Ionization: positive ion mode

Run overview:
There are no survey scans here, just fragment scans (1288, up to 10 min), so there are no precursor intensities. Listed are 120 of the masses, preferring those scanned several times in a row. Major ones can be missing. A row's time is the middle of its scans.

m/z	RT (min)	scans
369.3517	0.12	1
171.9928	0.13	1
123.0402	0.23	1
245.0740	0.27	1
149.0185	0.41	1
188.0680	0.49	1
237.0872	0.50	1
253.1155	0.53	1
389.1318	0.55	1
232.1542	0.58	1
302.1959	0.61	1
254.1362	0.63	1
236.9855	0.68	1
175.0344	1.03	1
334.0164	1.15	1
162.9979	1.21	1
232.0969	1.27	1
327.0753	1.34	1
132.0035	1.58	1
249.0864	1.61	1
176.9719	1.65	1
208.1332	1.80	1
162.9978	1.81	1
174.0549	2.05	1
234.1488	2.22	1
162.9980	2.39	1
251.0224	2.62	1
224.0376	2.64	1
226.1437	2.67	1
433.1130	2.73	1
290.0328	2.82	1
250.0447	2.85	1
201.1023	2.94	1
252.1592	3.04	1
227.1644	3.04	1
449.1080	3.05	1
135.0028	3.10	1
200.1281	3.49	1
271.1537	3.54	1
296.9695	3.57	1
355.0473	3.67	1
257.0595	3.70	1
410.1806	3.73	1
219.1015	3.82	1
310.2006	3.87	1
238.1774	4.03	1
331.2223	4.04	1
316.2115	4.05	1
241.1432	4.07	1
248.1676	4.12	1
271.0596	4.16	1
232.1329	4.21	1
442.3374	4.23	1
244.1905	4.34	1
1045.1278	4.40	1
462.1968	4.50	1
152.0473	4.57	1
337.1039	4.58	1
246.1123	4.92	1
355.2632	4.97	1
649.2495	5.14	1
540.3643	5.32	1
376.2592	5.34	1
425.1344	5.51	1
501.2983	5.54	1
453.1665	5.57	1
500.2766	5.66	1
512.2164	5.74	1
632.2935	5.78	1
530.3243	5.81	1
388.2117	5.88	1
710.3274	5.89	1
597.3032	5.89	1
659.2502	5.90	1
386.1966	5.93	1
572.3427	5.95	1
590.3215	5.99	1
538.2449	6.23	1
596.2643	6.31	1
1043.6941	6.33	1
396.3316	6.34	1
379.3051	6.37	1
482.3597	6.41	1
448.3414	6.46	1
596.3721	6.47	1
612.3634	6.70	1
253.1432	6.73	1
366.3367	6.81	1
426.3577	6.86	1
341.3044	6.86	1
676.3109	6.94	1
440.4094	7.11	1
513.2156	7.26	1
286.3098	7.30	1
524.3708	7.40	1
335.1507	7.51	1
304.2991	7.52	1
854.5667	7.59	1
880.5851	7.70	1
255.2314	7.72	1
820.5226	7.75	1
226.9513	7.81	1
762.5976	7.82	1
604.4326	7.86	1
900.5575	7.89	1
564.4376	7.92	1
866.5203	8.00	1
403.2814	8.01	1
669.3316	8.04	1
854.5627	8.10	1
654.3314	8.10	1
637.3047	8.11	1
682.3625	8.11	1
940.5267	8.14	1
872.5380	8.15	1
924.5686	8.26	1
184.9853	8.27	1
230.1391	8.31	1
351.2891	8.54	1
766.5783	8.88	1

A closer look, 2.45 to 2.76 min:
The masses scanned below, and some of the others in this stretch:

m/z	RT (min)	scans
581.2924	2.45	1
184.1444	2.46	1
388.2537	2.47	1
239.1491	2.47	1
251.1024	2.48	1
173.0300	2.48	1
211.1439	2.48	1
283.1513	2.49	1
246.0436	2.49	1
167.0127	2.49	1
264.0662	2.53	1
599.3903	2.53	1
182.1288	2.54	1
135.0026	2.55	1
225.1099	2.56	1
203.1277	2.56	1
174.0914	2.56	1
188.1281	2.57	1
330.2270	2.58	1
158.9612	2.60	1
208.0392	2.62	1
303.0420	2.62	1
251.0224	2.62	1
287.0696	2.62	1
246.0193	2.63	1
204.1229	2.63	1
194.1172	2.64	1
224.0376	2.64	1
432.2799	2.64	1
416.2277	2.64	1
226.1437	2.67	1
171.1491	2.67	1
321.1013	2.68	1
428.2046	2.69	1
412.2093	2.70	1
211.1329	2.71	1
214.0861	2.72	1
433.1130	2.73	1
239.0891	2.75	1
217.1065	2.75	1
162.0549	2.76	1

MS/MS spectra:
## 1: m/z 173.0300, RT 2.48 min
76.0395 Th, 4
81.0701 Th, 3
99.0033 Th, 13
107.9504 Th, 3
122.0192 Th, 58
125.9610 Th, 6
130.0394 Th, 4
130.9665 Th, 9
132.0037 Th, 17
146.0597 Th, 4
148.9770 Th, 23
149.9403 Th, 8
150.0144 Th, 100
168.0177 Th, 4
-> Reads as inorganic or metal-containing ion. A better scan would help confirm this.

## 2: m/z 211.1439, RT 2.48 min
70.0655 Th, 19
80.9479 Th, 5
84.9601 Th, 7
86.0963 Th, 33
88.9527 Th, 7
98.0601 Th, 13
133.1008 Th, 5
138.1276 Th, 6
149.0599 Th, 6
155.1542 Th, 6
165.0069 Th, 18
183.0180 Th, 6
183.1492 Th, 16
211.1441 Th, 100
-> Fragments: 86.0963 C5H12N+, 70.0655 C4H8N+. The ion is C11H19N2O2+.
Structure candidates for C11H18N2O2 [M+H]+, most likely first: Cyclo(proline-leucine), CC(C)CC1NC(=O)C2CCCN2C1=O, p=0.23 | other, p=0.77

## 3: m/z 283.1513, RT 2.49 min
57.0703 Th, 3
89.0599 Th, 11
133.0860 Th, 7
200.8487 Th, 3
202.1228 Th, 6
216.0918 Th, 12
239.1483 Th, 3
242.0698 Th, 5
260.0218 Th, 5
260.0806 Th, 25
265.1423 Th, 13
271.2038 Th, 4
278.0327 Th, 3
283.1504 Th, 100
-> Ion formula probably C13H24NaO5+. The call may need more than this one scan.

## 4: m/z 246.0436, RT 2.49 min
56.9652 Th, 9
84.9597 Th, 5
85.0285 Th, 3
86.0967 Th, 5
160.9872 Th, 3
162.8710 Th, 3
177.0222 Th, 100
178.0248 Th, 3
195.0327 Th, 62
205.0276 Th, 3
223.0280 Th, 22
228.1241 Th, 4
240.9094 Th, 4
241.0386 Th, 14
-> Reads as calcium adduct ion (CaC11H12NO3+).

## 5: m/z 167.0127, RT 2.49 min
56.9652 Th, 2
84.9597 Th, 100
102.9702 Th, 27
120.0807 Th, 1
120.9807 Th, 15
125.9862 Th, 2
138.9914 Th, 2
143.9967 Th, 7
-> Reads as inorganic or metal-containing ion.

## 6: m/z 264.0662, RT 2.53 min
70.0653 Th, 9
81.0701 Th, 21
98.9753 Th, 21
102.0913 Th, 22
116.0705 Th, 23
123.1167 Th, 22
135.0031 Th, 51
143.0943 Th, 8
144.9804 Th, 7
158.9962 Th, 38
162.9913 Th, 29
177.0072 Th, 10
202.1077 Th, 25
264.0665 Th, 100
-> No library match. Formula: undetermined. By mass alone: 116.0705 C5H10NO2+, 102.0913 C5H12NO+, 81.0701 C6H9+, 70.0653 C4H8N+. Often a marker: 70.0653 (proline immonium); isomers are possible.

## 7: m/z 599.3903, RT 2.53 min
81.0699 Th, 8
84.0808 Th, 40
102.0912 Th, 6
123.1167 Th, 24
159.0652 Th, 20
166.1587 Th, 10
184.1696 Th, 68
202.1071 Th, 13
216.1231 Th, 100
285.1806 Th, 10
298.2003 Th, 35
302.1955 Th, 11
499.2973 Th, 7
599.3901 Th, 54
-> Ion formula probably C31H55N2O9+.

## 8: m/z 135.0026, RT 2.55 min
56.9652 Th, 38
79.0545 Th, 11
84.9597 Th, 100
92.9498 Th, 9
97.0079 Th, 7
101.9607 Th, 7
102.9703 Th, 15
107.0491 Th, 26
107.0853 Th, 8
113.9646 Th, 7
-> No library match. Formula: undetermined.

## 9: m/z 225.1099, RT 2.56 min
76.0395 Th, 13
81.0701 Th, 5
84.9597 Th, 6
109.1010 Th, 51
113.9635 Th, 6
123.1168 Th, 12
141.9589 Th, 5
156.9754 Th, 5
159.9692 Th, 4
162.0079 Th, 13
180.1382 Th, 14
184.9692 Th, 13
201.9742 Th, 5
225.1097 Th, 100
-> C10H18NaO4+; most likely C10H18O4 as [M+Na]+. No structure assigned. Another ion of the same compound would help confirm this.

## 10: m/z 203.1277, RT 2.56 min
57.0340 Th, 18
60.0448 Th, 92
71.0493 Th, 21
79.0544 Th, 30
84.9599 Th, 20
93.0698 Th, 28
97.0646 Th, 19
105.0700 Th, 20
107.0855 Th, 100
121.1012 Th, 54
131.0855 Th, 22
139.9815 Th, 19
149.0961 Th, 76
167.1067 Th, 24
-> Appears at about the same time as scan 9, and the two masses fit one molecule, C10H18O4, as [M+Na]+ there and [M+H]+ here. That would make the ion C10H19O4+.

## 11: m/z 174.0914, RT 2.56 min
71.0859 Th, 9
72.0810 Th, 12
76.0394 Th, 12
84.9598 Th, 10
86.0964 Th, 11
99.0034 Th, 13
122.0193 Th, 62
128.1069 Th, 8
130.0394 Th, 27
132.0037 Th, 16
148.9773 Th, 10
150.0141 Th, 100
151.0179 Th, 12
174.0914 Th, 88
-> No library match. Formula: undetermined. By mass alone: 130.0394 C7H4N3+.

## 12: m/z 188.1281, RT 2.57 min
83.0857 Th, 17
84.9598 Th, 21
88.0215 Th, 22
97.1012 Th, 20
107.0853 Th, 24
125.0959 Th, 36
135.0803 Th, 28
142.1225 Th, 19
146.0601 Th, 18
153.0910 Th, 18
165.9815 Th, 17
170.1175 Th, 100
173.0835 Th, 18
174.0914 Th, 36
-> [M+H]+ of C9H17NO3; best candidate, uncertain: 9-amino-9-oxononanoic acid, NC(=O)CCCCCCCC(=O)O. Likely class: Fatty Acyls.
Structure candidates for C9H17NO3 [M+H]+, most likely first: 9-amino-9-oxononanoic acid, NC(=O)CCCCCCCC(=O)O, p=0.56 | other, p=0.44

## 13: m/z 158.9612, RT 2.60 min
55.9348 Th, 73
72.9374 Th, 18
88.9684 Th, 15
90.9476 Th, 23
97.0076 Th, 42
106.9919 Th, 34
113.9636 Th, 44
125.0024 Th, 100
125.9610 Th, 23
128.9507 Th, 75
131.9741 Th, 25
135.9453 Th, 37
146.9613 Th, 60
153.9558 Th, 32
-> Reads as inorganic or metal-containing ion.

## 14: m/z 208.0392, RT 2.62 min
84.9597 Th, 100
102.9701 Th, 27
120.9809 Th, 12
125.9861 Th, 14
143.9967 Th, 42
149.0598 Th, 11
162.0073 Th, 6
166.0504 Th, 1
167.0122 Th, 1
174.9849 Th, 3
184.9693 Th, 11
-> Reads as calcium adduct ion (CaC7H10N3O2+).

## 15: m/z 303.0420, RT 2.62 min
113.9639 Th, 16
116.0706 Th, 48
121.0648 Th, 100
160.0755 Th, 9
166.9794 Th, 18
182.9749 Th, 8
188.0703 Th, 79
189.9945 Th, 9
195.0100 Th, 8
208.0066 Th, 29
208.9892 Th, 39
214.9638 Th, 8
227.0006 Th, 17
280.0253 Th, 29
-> Reads as iron adduct ion (FeC13H15N2O3+). A better scan would help confirm this.

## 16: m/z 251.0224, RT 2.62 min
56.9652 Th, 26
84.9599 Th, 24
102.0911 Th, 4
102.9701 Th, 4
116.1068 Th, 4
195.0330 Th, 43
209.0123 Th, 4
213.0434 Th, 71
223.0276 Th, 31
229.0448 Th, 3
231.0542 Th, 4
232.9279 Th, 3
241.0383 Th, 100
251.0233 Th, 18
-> Reads as calcium adduct ion (CaC10H11O5+).

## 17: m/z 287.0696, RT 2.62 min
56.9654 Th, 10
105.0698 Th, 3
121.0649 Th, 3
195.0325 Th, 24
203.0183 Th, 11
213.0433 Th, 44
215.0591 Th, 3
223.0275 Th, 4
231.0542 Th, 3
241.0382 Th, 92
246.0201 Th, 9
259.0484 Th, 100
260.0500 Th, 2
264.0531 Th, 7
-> Reads as metal adduct ion.

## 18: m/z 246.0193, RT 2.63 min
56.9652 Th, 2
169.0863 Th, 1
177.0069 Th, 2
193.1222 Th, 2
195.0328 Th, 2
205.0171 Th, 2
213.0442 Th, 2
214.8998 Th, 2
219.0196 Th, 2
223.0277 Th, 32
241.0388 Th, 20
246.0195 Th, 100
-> Reads as metal adduct ion.

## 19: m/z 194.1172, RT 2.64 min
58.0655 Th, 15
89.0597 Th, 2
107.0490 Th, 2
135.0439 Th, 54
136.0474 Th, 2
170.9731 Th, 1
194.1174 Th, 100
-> Assigned product ions: 135.0439 C8H7O2+, 58.0655 C3H8N+. [M]+ of C11H16NO2; best candidate, uncertain: (4-carboxyphenyl)methyl-trimethylazanium, C[N+](C)(C)Cc1ccc(C(=O)O)cc1.
Structure candidates for C11H16NO2 [M]+, most likely first: (4-carboxyphenyl)methyl-trimethylazanium, C[N+](C)(C)Cc1ccc(C(=O)O)cc1, p=0.58 | (3-carboxyphenyl)methyl-trimethylazanium, C[N+](C)(C)Cc1cccc(C(=O)O)c1, p=0.06 | other, p=0.36

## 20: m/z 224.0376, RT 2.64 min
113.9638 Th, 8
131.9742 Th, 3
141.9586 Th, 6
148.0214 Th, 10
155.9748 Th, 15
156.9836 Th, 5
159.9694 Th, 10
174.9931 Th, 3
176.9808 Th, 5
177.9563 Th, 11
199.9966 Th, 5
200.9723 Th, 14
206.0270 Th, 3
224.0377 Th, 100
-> Reads as inorganic or metal-containing ion.

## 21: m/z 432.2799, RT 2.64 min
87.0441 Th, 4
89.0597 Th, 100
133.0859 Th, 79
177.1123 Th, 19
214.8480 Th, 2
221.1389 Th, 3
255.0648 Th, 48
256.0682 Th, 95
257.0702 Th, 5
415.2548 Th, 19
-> [M+NH4]+ of C18H38O10; best candidate, uncertain: Nonaethylene glycol, OCCOCCOCCOCCOCCOCCOCCOCCOCCO. Likely class: Organooxygen compounds.
Structure candidates for C18H38O10 [M+NH4]+, most likely first: Nonaethylene glycol, OCCOCCOCCOCCOCCOCCOCCOCCOCCO, p=0.67 | other, p=0.33

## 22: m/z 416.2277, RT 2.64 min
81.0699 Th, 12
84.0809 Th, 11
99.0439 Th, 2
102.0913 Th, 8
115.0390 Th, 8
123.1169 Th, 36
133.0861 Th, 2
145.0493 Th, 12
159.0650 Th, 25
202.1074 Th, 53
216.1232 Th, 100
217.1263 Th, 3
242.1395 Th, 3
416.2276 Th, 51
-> Peaks explained: 216.1232 C10H18NO4+, 202.1074 C9H16NO4+. C20H34NO8+; most likely C20H33NO8 as [M+H]+. No structure assigned.

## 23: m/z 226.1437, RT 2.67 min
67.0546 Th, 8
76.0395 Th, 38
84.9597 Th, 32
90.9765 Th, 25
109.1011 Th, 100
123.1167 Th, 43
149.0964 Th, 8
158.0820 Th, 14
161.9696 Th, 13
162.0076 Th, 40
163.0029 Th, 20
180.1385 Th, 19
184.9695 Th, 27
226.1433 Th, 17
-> C12H20NO3+; most likely C12H19NO3 as [M+H]+. No structure assigned. Likely class: Carboxylic acids and derivatives.

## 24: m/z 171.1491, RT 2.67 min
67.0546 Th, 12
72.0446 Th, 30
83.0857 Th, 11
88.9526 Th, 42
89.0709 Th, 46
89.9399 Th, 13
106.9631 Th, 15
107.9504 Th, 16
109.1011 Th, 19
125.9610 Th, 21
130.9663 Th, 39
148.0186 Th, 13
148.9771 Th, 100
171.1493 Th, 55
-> Ion formula probably C9H19N2O+. Some main peaks are unassigned, so the spectrum may be mixed.

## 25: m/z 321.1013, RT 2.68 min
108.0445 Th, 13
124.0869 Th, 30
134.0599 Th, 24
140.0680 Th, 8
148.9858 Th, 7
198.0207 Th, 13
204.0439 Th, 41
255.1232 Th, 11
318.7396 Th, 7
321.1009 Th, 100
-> Fragment formulas: 255.1232 C14H15N4O+, 204.0439 C6H10N3O3S+, 134.0599 C8H8NO+, 124.0869 C6H10N3+, 108.0445 C6H6NO+. Best structure, with high confidence: N4-Acetylsulfamethazine, CC(=O)Nc1ccc(S(=O)(=O)Nc2nc(C)cc(C)n2)cc1 (C14H16N4O3S, [M+H]+). Likely class: Benzene and substituted derivatives.
Structure candidates for C14H16N4O3S [M+H]+, most likely first: N4-Acetylsulfamethazine, CC(=O)Nc1ccc(S(=O)(=O)Nc2nc(C)cc(C)n2)cc1, p=0.98 | other, p=0.02

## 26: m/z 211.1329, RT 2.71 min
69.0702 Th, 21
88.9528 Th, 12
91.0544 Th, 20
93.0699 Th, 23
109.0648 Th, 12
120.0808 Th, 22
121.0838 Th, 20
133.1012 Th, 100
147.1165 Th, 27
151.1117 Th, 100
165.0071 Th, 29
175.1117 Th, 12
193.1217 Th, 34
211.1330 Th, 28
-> [M+H]+ of C12H18O3. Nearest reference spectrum Jasmonic acid, CCC=CCC1C(=O)CCC1CC(=O)O; the fit is partial, so an isomer is as likely.

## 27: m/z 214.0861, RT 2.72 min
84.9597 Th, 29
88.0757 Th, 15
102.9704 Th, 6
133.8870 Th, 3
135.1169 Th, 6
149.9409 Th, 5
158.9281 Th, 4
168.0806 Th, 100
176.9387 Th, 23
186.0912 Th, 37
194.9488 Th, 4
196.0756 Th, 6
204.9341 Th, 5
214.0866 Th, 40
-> Peaks explained: 196.0756 C13H10NO+, 186.0912 C12H12NO+, 168.0806 C12H10N+. C13H12NO2+; most likely C13H11NO2 as [M+H]+. No structure assigned.

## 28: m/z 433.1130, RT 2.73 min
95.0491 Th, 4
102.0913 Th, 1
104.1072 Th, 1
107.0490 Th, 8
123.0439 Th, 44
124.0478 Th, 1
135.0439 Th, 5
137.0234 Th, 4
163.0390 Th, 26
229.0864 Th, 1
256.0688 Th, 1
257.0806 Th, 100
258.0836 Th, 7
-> Assigned product ions: 257.0806 C15H13O4+, 163.0390 C9H7O3+, 135.0439 C8H7O2+, 123.0439 C7H7O2+, 107.0490 C7H7O+, 95.0491 C6H7O+. The ion is C21H21O10+. Likely class: Isoflavonoids.

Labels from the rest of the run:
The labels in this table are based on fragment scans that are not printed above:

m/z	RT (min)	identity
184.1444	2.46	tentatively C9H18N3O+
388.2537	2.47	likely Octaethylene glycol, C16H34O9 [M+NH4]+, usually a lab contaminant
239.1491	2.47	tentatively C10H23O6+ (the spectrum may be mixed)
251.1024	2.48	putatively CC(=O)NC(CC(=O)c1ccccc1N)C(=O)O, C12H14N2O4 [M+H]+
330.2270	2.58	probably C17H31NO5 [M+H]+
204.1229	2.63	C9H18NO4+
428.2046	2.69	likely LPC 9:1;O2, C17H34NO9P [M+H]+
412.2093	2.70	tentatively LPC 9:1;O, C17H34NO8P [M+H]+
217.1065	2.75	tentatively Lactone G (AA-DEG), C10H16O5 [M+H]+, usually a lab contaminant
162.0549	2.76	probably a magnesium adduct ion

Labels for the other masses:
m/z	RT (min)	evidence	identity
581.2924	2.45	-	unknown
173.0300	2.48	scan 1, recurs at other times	probably an inorganic or metal-containing ion (perhaps background, or a peak's tail)
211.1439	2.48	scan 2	C11H19N2O2+
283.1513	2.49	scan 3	tentatively C13H24NaO5+
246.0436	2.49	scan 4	probably a calcium adduct ion
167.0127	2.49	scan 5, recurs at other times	probably an inorganic or metal-containing ion (perhaps background, or a peak's tail)
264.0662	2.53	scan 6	unknown
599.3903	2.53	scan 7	tentatively C31H55N2O9+
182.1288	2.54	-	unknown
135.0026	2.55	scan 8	unknown
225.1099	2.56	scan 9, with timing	probably [M+Na]+ of the molecule that gives 203.1277 (C10H18O4)
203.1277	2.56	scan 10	probably C10H18O4 [M+H]+
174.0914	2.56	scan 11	unknown
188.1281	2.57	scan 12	tentatively 9-amino-9-oxononanoic acid, C9H17NO3 [M+H]+
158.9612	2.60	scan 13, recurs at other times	probably an inorganic or metal-containing ion (perhaps background, or a peak's tail)
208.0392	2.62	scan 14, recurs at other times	probably a calcium adduct ion (perhaps background, or a peak's tail)
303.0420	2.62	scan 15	probably an iron adduct ion
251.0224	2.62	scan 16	probably a calcium adduct ion
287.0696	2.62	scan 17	probably a metal adduct ion
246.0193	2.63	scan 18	probably a metal adduct ion
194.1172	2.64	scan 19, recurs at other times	tentatively (4-carboxyphenyl)methyl-trimethylazanium, C11H16NO2 [M]+, usually a lab contaminant (perhaps background, or a peak's tail)
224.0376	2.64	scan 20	probably an inorganic or metal-containing ion
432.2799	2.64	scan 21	tentatively Nonaethylene glycol, C18H38O10 [M+NH4]+, usually a lab contaminant
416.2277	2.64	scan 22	probably C20H33NO8 [M+H]+
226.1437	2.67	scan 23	probably C12H19NO3 [M+H]+
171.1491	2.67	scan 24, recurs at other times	tentatively C9H19N2O+ (the spectrum may be mixed) (perhaps background, or a peak's tail)
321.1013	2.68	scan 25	N4-Acetylsulfamethazine, C14H16N4O3S [M+H]+
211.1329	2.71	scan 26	tentatively Jasmonic acid or an isomer, C12H18O3 [M+H]+
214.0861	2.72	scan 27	probably C13H11NO2 [M+H]+
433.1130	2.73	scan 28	C21H21O10+
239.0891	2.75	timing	probably [M+Na]+ of the molecule that gives 217.1065 (tentatively Lactone G (AA-DEG)), usually a lab contaminant

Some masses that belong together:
- At 2.56 min, 2 masses probably come from one molecule, C10H18O4: 203.1277 [M+H]+ and 225.1099 [M+Na]+.
- At 2.75 min, 2 masses probably come from one molecule, tentatively Lactone G (AA-DEG) (C10H16O5), usually a lab contaminant: 217.1065 [M+H]+ and 239.0891 [M+Na]+.